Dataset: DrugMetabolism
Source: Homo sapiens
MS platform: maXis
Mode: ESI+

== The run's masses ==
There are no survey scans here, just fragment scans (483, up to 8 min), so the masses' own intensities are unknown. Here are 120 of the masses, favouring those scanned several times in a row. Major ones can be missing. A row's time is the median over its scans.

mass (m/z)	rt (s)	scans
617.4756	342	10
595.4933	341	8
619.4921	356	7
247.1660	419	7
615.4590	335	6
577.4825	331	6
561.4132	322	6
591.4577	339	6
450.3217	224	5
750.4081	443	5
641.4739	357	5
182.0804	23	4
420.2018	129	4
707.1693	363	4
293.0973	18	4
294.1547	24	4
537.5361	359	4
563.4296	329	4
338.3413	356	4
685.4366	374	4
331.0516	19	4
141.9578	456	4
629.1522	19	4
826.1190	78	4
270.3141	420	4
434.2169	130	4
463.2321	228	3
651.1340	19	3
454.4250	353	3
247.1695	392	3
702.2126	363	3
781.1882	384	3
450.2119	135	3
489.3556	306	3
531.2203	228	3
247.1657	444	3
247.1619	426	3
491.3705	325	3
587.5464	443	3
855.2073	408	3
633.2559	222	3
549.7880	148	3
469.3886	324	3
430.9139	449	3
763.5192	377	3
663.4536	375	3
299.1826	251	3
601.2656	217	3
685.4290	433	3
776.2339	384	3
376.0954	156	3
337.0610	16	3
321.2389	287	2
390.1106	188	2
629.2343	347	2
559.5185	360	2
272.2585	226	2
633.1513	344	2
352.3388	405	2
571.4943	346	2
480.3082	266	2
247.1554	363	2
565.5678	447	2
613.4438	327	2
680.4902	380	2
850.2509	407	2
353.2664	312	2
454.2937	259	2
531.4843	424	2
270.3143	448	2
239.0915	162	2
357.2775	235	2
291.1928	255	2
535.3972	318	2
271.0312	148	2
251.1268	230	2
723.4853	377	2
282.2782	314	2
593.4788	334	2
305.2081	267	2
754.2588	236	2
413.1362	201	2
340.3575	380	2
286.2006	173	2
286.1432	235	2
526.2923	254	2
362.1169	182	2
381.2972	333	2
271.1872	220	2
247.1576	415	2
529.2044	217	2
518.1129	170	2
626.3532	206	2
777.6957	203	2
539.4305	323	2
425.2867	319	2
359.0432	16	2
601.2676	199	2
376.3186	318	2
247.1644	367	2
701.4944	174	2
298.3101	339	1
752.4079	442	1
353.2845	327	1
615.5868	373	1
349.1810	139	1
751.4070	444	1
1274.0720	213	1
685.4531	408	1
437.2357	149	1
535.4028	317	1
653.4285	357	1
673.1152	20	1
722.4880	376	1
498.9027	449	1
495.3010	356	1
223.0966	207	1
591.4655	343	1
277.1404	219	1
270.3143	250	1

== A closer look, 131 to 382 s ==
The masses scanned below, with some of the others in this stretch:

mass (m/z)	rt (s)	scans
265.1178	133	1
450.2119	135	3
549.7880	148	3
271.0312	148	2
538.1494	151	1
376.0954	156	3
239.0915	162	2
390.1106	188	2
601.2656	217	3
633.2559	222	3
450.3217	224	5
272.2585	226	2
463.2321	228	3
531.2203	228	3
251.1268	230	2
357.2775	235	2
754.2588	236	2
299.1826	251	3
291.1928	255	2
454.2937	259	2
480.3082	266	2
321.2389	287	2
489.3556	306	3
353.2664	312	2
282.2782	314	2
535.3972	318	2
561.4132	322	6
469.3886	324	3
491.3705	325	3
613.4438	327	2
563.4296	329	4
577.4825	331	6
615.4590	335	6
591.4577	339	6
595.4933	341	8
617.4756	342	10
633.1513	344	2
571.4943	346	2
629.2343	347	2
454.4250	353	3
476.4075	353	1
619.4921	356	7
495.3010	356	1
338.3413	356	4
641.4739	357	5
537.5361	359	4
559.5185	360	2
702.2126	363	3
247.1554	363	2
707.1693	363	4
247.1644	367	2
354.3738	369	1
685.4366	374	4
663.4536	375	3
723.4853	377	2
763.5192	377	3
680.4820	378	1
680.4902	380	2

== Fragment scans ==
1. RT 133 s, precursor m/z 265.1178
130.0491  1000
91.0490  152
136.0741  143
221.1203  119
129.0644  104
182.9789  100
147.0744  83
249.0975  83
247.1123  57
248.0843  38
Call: Phenylacetylglutamine, NC(=O)CCC(NC(=O)Cc1ccccc1)C(=O)O; C13H16N2O4, [M+H]+. No standard was run. Class: Carboxylic acids and derivatives.
Fragment ions:
147.0744 C5H11N2O3+ from *NC(CCC(N)=O)C(=O)O
136.0741 C8H10NO+ from *NC(=O)Cc1ccccc1
130.0491 C5H8NO3+ from *C(CCC(N)=O)C(=O)O
129.0644 C5H9N2O2+ (loss of C8H8O2)
91.0490 C2H7N2O2+ (loss of C11H10O2)
Candidates for C13H16N2O4 [M+H]+, with the chance of each:
Phenylacetylglutamine, NC(=O)CCC(NC(=O)Cc1ccccc1)C(=O)O 0.93
not listed 0.07

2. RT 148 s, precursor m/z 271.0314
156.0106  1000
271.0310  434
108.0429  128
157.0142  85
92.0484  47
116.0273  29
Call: C9H10N4O2S2, seen as [M+H]+. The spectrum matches sulfamethizole, Cc1nnc(NS(=O)(=O)c2ccc(N)cc2)s1 (MSI level 2).
Fragment ions:
271.0310 C9H11N4O2S2+ (precursor)
156.0106 C6H6NO2S+ from *S(=O)(=O)c1ccc(N)cc1
116.0273 C3H6N3S+ (loss of C6H5NO2S)
108.0429 C6H6NO+ (loss of C3H5N3OS2)
92.0484 C6H6N+ from *c1ccc(N)cc1

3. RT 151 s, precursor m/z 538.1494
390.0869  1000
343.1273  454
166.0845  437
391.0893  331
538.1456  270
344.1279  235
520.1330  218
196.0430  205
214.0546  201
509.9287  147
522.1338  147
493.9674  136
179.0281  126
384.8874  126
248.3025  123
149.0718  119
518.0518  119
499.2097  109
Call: Level 3: C23H27N3O10S | [M+H]+ | COc1ccc2[nH]c(S(=O)Cc3ncc(COC4OC(C(=O)O)C(O)C(O)C4O)c(OC)c3C)nc2c1 or isomer.
Fragment ions:
538.1456 C23H28N3O10S+ (precursor)
520.1330 C23H26N3O9S+ (loss of H2O)
166.0845 C9H12NO2+
149.0718 C8H9N2O+

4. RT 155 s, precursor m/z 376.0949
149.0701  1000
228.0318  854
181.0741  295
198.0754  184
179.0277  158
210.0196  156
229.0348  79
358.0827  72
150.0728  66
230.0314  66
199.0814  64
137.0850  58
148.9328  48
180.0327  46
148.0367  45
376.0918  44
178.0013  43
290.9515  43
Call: Level 2: C17H17N3O5S | [M+H]+ | n1cc(C(=O)O)c(OC)c(C)c1CS(=O)c1nc2cc(OC)ccc2[nH]1.
Fragment ions:
376.0918 C17H18N3O5S+ (precursor)
358.0827 C17H16N3O4S+ (loss of H2O)
228.0318 C9H10NO4S+ from *S(=O)Cc1ncc(C(=O)O)c(OC)c1C
198.0754 C9H12NO4+ (loss of C8H6N2OS)
181.0741 C12H9N2+ (loss of C5H9NO5S)
179.0277 C8H7N2OS+ (loss of C9H11NO4)
149.0701 C8H9N2O+ from *c1nc2cc(OC)ccc2[nH]1

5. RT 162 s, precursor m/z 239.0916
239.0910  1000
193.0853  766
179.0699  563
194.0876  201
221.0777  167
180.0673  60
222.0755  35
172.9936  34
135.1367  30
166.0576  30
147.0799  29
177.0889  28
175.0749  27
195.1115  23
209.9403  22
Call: Ion C12H15O5+, likely [M+H]+ of C12H14O5; structure open.
Fragment ions:
239.0910 C12H15O5+ (precursor)
221.0777 C12H13O4+ (loss of H2O)
193.0853 C11H13O3+ (loss of CH2O2)
179.0699 C10H11O3+ (loss of C2H4O2)
Candidates for C12H14O5 [M+H]+, with the chance of each:
3-carboxy-4-methyl-5-propylene-2-furanpropanoic acid, CC=Cc1oc(CCC(=O)O)c(C(=O)O)c1C 0.35
3,4-dimethyl-5-carboxyethyl-2-furanacrylic acid, Cc1c(C=CC(=O)O)oc(CCC(=O)O)c1C 0.14
CC1=CC(=O)C(CC(=O)O)(CC(=O)O)C(C)=C1 0.04
CC1=CC=C(C)C(CC(=O)O)(CC(=O)O)C1=O 0.03
not listed 0.44

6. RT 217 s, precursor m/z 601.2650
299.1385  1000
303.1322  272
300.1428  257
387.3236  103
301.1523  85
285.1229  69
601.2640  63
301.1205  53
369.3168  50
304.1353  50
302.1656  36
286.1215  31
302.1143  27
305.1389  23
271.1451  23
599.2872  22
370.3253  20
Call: Ion C33H37N4O7+, likely [M+H]+ of C33H36N4O7; structure open.
Fragment ions:
601.2640 C33H37N4O7+ (precursor)
303.1322 C16H19N2O4+
301.1205 C21H17O2+
285.1229 C16H17N2O3+

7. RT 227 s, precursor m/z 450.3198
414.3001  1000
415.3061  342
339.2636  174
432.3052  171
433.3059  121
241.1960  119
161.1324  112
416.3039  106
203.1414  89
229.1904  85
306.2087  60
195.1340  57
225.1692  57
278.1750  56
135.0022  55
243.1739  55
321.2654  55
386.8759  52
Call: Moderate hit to Glycoursodeoxycholic acid, CC(CCC(=O)NCC(=O)O)C1CCC2C3C(O)CC4CC(O)CCC4(C)C3CCC12C; C26H43NO5 as [M+H]+. The formula is firmer than the structure. Ambiguous: Glycohyodeoxycholic acid (CC(CCC(=O)NCC(=O)O)C1CCC2C3CC(O)C4CC(O)CCC4(C)C3CCC12C) fits too.
Fragment ions:
414.3001 C26H40NO3+ (loss of 2 H2O)
339.2636 C24H35O+
203.1414 C14H19O+
161.1324 C12H17+

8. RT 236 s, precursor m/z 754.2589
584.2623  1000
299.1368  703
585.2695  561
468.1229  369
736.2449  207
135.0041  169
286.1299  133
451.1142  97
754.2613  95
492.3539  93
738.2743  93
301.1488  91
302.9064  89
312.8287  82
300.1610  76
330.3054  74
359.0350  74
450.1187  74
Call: Level 4: C39H46BrF2N3O5 | [M+H]+.
Fragment ions:
754.2613 C39H47BrF2N3O5+ (precursor)
736.2449 C39H45BrF2N3O4+ (loss of H2O)

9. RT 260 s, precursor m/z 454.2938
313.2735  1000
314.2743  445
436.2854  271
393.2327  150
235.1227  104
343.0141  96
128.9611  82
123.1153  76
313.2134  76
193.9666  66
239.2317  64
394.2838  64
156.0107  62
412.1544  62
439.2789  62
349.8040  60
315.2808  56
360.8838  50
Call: [M+H]+ of LPE 16:0, C21H44NO7P (rule-based lipid annotation).
Fragment ions:
313.2735 C19H37O3+ (loss of C2H8NO4P)
313.2134 C14H34O5P+ (loss of C7H11NO2)
123.1153 C9H15+

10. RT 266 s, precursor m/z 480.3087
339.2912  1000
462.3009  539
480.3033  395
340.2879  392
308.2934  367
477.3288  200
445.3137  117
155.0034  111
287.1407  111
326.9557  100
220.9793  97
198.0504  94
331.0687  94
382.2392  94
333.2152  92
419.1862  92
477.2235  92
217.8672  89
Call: LPE 18:1, C23H46NO7P, [M+H]+; lysophosphatidylethanolamine by its class-specific fragments.
Fragment ions:
339.2912 C21H39O3+ (loss of C2H8NO4P)
333.2152 C17H34O4P+ (loss of C6H13NO3)
308.2934 C20H38NO+ (loss of C3H9O6P)
198.0504 C5H13NO5P+

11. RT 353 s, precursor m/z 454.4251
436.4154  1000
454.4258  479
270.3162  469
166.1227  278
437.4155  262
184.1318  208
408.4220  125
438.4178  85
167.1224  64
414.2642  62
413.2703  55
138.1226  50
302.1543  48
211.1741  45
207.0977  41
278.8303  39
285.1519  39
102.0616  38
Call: Ion formula C28H56NO3+; adduct and structure open. A better scan would help confirm this.
Fragment ions:
454.4258 C28H56NO3+ (precursor)
436.4154 C28H54NO2+ (loss of H2O)
408.4220 C27H54NO+ (loss of CH2O2)
270.3162 C18H40N+ (loss of C10H16O3)
184.1318 C10H18NO2+
166.1227 C10H16NO+

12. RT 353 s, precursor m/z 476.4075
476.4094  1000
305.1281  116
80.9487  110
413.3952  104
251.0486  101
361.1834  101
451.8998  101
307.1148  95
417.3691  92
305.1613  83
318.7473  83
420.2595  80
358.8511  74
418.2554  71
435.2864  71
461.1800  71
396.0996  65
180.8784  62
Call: Best ion formula, uncertain: C28H55NNaO3+. Another ion of the same compound would help confirm this.

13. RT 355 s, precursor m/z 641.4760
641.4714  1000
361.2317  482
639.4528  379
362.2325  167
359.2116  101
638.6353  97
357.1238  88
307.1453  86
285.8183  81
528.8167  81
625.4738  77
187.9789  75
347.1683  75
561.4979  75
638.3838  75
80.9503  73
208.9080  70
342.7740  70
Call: Best ion formula, uncertain: C40H65O6+. A better scan would help confirm this. Some main peaks are unassigned, so the spectrum may be mixed.

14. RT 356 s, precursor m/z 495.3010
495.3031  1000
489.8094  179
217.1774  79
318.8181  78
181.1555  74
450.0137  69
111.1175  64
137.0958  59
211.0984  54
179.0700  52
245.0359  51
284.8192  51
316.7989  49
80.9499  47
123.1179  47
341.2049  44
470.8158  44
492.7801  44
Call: Ion formula C29H45NaO3P+; adduct and structure open. Another ion of the same compound would help confirm this.

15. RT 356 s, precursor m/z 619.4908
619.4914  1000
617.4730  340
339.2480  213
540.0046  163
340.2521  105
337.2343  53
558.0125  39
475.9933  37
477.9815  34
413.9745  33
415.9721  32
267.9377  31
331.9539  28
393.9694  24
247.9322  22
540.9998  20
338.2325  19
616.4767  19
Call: Best ion formula, uncertain: C38H67O6+. A better scan would help confirm this.

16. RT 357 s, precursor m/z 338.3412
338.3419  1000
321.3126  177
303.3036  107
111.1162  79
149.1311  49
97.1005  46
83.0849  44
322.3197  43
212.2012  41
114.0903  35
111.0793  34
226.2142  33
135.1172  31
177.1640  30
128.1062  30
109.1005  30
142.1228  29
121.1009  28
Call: Tentatively the lipid FA 22:1 amide (C22H43NO, [M+H]+). A better scan would help confirm this.
Fragment ions:
338.3419 C22H44NO+ (precursor)
321.3126 C22H41O+ (loss of NH3)
303.3036 C22H39+ (loss of H2O + NH3)
226.2142 C14H28NO+ (loss of C8H16)
212.2012 C13H26NO+ (loss of C9H18)
177.1640 C13H21+
149.1311 C11H17+
142.1228 C8H16NO+ (loss of C14H28)
135.1172 C10H15+
128.1062 C7H14NO+
121.1009 C9H13+
114.0903 C6H12NO+
111.1162 C8H15+
111.0793 C7H11O+
109.1005 C8H13+
97.1005 C7H13+
83.0849 C6H11+

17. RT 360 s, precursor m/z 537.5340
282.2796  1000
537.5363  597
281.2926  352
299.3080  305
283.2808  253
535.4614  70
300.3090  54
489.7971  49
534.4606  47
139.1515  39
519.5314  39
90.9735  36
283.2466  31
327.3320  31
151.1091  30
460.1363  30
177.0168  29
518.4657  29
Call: Tentatively N-[2-(hexadecanoylamino)ethyl]hexadecanamide, CCCCCCCCCCCCCCCC(=O)NCCNC(=O)CCCCCCCCCCCCCCC or a related isomer (C34H68N2O2, [M+H]+). A better scan would help confirm this.
Fragment ions:
537.5363 C34H69N2O2+ (precursor)
282.2796 C18H36NO+
281.2926 C18H37N2+

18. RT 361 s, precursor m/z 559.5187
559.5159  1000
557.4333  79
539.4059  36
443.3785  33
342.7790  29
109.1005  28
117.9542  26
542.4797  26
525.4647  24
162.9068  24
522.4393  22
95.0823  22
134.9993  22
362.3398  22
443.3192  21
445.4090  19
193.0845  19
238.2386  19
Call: Elutes with scan 17, and together they fit one molecule, C34H68N2O2, as [M+H]+ there and [M+Na]+ here. The ion is then C34H68N2NaO2+.

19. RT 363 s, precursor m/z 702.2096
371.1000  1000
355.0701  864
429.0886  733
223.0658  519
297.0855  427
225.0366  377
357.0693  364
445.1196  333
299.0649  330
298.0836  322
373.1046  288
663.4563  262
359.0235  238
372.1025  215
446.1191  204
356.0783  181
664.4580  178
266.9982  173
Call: Likely siloxane background ion. A better scan would help confirm this.

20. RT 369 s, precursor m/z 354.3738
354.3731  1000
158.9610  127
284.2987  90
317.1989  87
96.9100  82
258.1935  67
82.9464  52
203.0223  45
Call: Best ion formula, uncertain: C23H48NO+. A better scan would help confirm this.

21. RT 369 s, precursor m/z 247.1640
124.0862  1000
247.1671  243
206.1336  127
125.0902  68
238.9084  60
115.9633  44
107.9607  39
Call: Best ion formula, uncertain: C12H19N6+. A better scan would help confirm this.
Fragment ions:
247.1671 C12H19N6+ (precursor)
124.0862 C6H10N3+ (loss of C6H9N3)

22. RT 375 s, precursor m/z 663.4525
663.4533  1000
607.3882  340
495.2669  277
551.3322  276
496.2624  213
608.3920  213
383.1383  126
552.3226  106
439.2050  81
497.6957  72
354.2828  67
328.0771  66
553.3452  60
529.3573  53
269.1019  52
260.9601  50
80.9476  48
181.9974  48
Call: Ion C42H64O4P+, likely [M+H]+ of C42H63O4P; structure open.

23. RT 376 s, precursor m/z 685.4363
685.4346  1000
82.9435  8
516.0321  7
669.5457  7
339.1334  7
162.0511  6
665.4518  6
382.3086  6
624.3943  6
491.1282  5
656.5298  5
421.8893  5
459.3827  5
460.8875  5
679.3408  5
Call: Appears at about the same time as scan 22, and the two masses fit one molecule, C42H63O4P, as [M+H]+ there and [M+Na]+ here. So this ion is probably C42H63NaO4P+.

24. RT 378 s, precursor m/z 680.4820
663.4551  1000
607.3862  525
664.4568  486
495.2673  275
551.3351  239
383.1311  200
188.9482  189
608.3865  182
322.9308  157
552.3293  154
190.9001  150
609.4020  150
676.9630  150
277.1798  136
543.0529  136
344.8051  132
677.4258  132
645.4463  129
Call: Elutes with scan 22, and the two masses fit one molecule, C42H63O4P, as [M+H]+ there and [M+NH4]+ here. Likely Tris(2,4-di-tert-butylphenyl)phosphate, CC(C)(C)c1ccc(OP(=O)(Oc2ccc(C(C)(C)C)cc2C(C)(C)C)Oc2ccc(C(C)(C)C)cc2C(C)(C)C)c(C(C)(C)C)c1 (C42H63O4P, [M+NH4]+). A better scan would help confirm this.
Fragment ions:
663.4551 C42H64O4P+ (loss of NH3)
645.4463 C42H62O3P+ (loss of H2O + NH3)
609.4020 C38H58O4P+ (loss of C4H9N)
608.3865 C37H55NO4P+ (loss of C5H12)
607.3862 C38H56O4P+ (loss of C4H11N)
495.2673 C30H40O4P+ (loss of C12H27N)
Candidates for C42H63O4P [M+NH4]+, with the chance of each:
Tris(2,4-di-tert-butylphenyl)phosphate, CC(C)(C)c1ccc(OP(=O)(Oc2ccc(C(C)(C)C)cc2C(C)(C)C)Oc2ccc(C(C)(C)C)cc2C(C)(C)C)c(C(C)(C)C)c1 0.74
not listed 0.26

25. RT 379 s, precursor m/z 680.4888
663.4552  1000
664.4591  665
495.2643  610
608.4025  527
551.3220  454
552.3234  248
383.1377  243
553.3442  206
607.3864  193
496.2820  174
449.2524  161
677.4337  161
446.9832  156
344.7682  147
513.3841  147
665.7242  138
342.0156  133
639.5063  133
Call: Candidate ion formulas, none certain: C42H66NO6+, score 0.08. Neutral losses: NH3 to 663.4552.

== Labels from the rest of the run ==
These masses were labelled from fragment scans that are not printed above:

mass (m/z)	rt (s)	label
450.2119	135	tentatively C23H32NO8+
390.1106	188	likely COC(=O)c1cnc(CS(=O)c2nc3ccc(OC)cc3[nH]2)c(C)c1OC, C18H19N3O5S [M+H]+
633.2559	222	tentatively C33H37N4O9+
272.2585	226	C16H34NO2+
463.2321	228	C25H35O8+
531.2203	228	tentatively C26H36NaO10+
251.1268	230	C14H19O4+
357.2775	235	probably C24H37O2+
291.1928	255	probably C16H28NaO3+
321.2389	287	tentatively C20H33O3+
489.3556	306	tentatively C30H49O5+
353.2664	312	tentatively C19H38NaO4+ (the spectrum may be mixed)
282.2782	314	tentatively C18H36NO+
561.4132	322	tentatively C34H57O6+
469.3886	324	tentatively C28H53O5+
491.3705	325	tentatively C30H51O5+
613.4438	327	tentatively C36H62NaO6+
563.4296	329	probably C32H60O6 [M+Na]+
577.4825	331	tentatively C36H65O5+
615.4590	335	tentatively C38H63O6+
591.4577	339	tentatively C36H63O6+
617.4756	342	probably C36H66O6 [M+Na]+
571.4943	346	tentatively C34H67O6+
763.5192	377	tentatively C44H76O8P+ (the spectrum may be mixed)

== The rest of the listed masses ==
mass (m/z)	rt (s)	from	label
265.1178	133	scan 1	Phenylacetylglutamine, C13H16N2O4 [M+H]+
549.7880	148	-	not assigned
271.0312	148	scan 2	putatively sulfamethizole, C9H10N4O2S2 [M+H]+, often an added standard
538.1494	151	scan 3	tentatively COc1ccc2[nH]c(S(=O)Cc3ncc(COC4OC(C(=O)O)C(O)C(O)C4O)c(OC)c3C)nc2c1 or an isomer, C23H27N3O10S [M+H]+
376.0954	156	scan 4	putatively COc1ccc2[nH]c(S(=O)Cc3ncc(C(=O)O)c(OC)c3C)nc2c1, C17H17N3O5S [M+H]+
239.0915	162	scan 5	probably C12H14O5 [M+H]+
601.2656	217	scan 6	probably C33H36N4O7 [M+H]+
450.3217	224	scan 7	tentatively Glycoursodeoxycholic acid or an isomer, C26H43NO5 [M+H]+
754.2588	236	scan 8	probably C39H46BrF2N3O5 [M+H]+
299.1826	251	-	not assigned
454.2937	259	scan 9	LPE 16:0, C21H44NO7P [M+H]+
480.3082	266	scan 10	LPE 18:1, C23H46NO7P [M+H]+
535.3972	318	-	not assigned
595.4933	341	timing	probably [M+H]+ of the molecule that gives 617.4756 (C36H66O6)
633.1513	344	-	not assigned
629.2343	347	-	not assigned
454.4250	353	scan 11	probably C28H56NO3+
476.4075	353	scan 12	tentatively C28H55NNaO3+
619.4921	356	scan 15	tentatively C38H67O6+
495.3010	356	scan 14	probably C29H45NaO3P+
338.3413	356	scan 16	tentatively FA 22:1 amide, C22H43NO [M+H]+, usually a lab contaminant
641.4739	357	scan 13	tentatively C40H65O6+ (the spectrum may be mixed)
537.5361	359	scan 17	tentatively N-[2-(hexadecanoylamino)ethyl]hexadecanamide or an isomer, C34H68N2O2 [M+H]+, usually a lab contaminant
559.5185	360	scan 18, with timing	probably [M+Na]+ of the molecule that gives 537.5361 (tentatively N-[2-(hexadecanoylamino)ethyl]hexadecanamide or an isomer), usually a lab contaminant
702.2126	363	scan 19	probably a siloxane background ion
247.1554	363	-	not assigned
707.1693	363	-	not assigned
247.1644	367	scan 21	tentatively C12H19N6+
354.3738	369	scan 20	tentatively C23H48NO+
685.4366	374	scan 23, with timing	probably [M+Na]+ of the molecule that gives 680.4820 (likely Tris(2,4-di-tert-butylphenyl)phosphate), usually a lab contaminant
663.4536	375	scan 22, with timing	probably [M+H]+ of the molecule that gives 680.4820 (likely Tris(2,4-di-tert-butylphenyl)phosphate), usually a lab contaminant
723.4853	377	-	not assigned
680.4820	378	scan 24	likely Tris(2,4-di-tert-butylphenyl)phosphate, C42H63O4P [M+NH4]+, usually a lab contaminant
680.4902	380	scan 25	not assigned

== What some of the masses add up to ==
- At 342 s, 2 masses probably come from one molecule, C36H66O6: 617.4756 [M+Na]+ and 595.4933 [M+H]+.
- At 359 s, 2 masses probably come from one molecule, tentatively N-[2-(hexadecanoylamino)ethyl]hexadecanamide or an isomer (C34H68N2O2), usually a lab contaminant: 537.5361 [M+H]+ and 559.5185 [M+Na]+.
- At 378 s, 3 masses probably come from one molecule, likely Tris(2,4-di-tert-butylphenyl)phosphate (C42H63O4P), usually a lab contaminant: 680.4820 [M+NH4]+, 663.4536 [M+H]+ and 685.4366 [M+Na]+.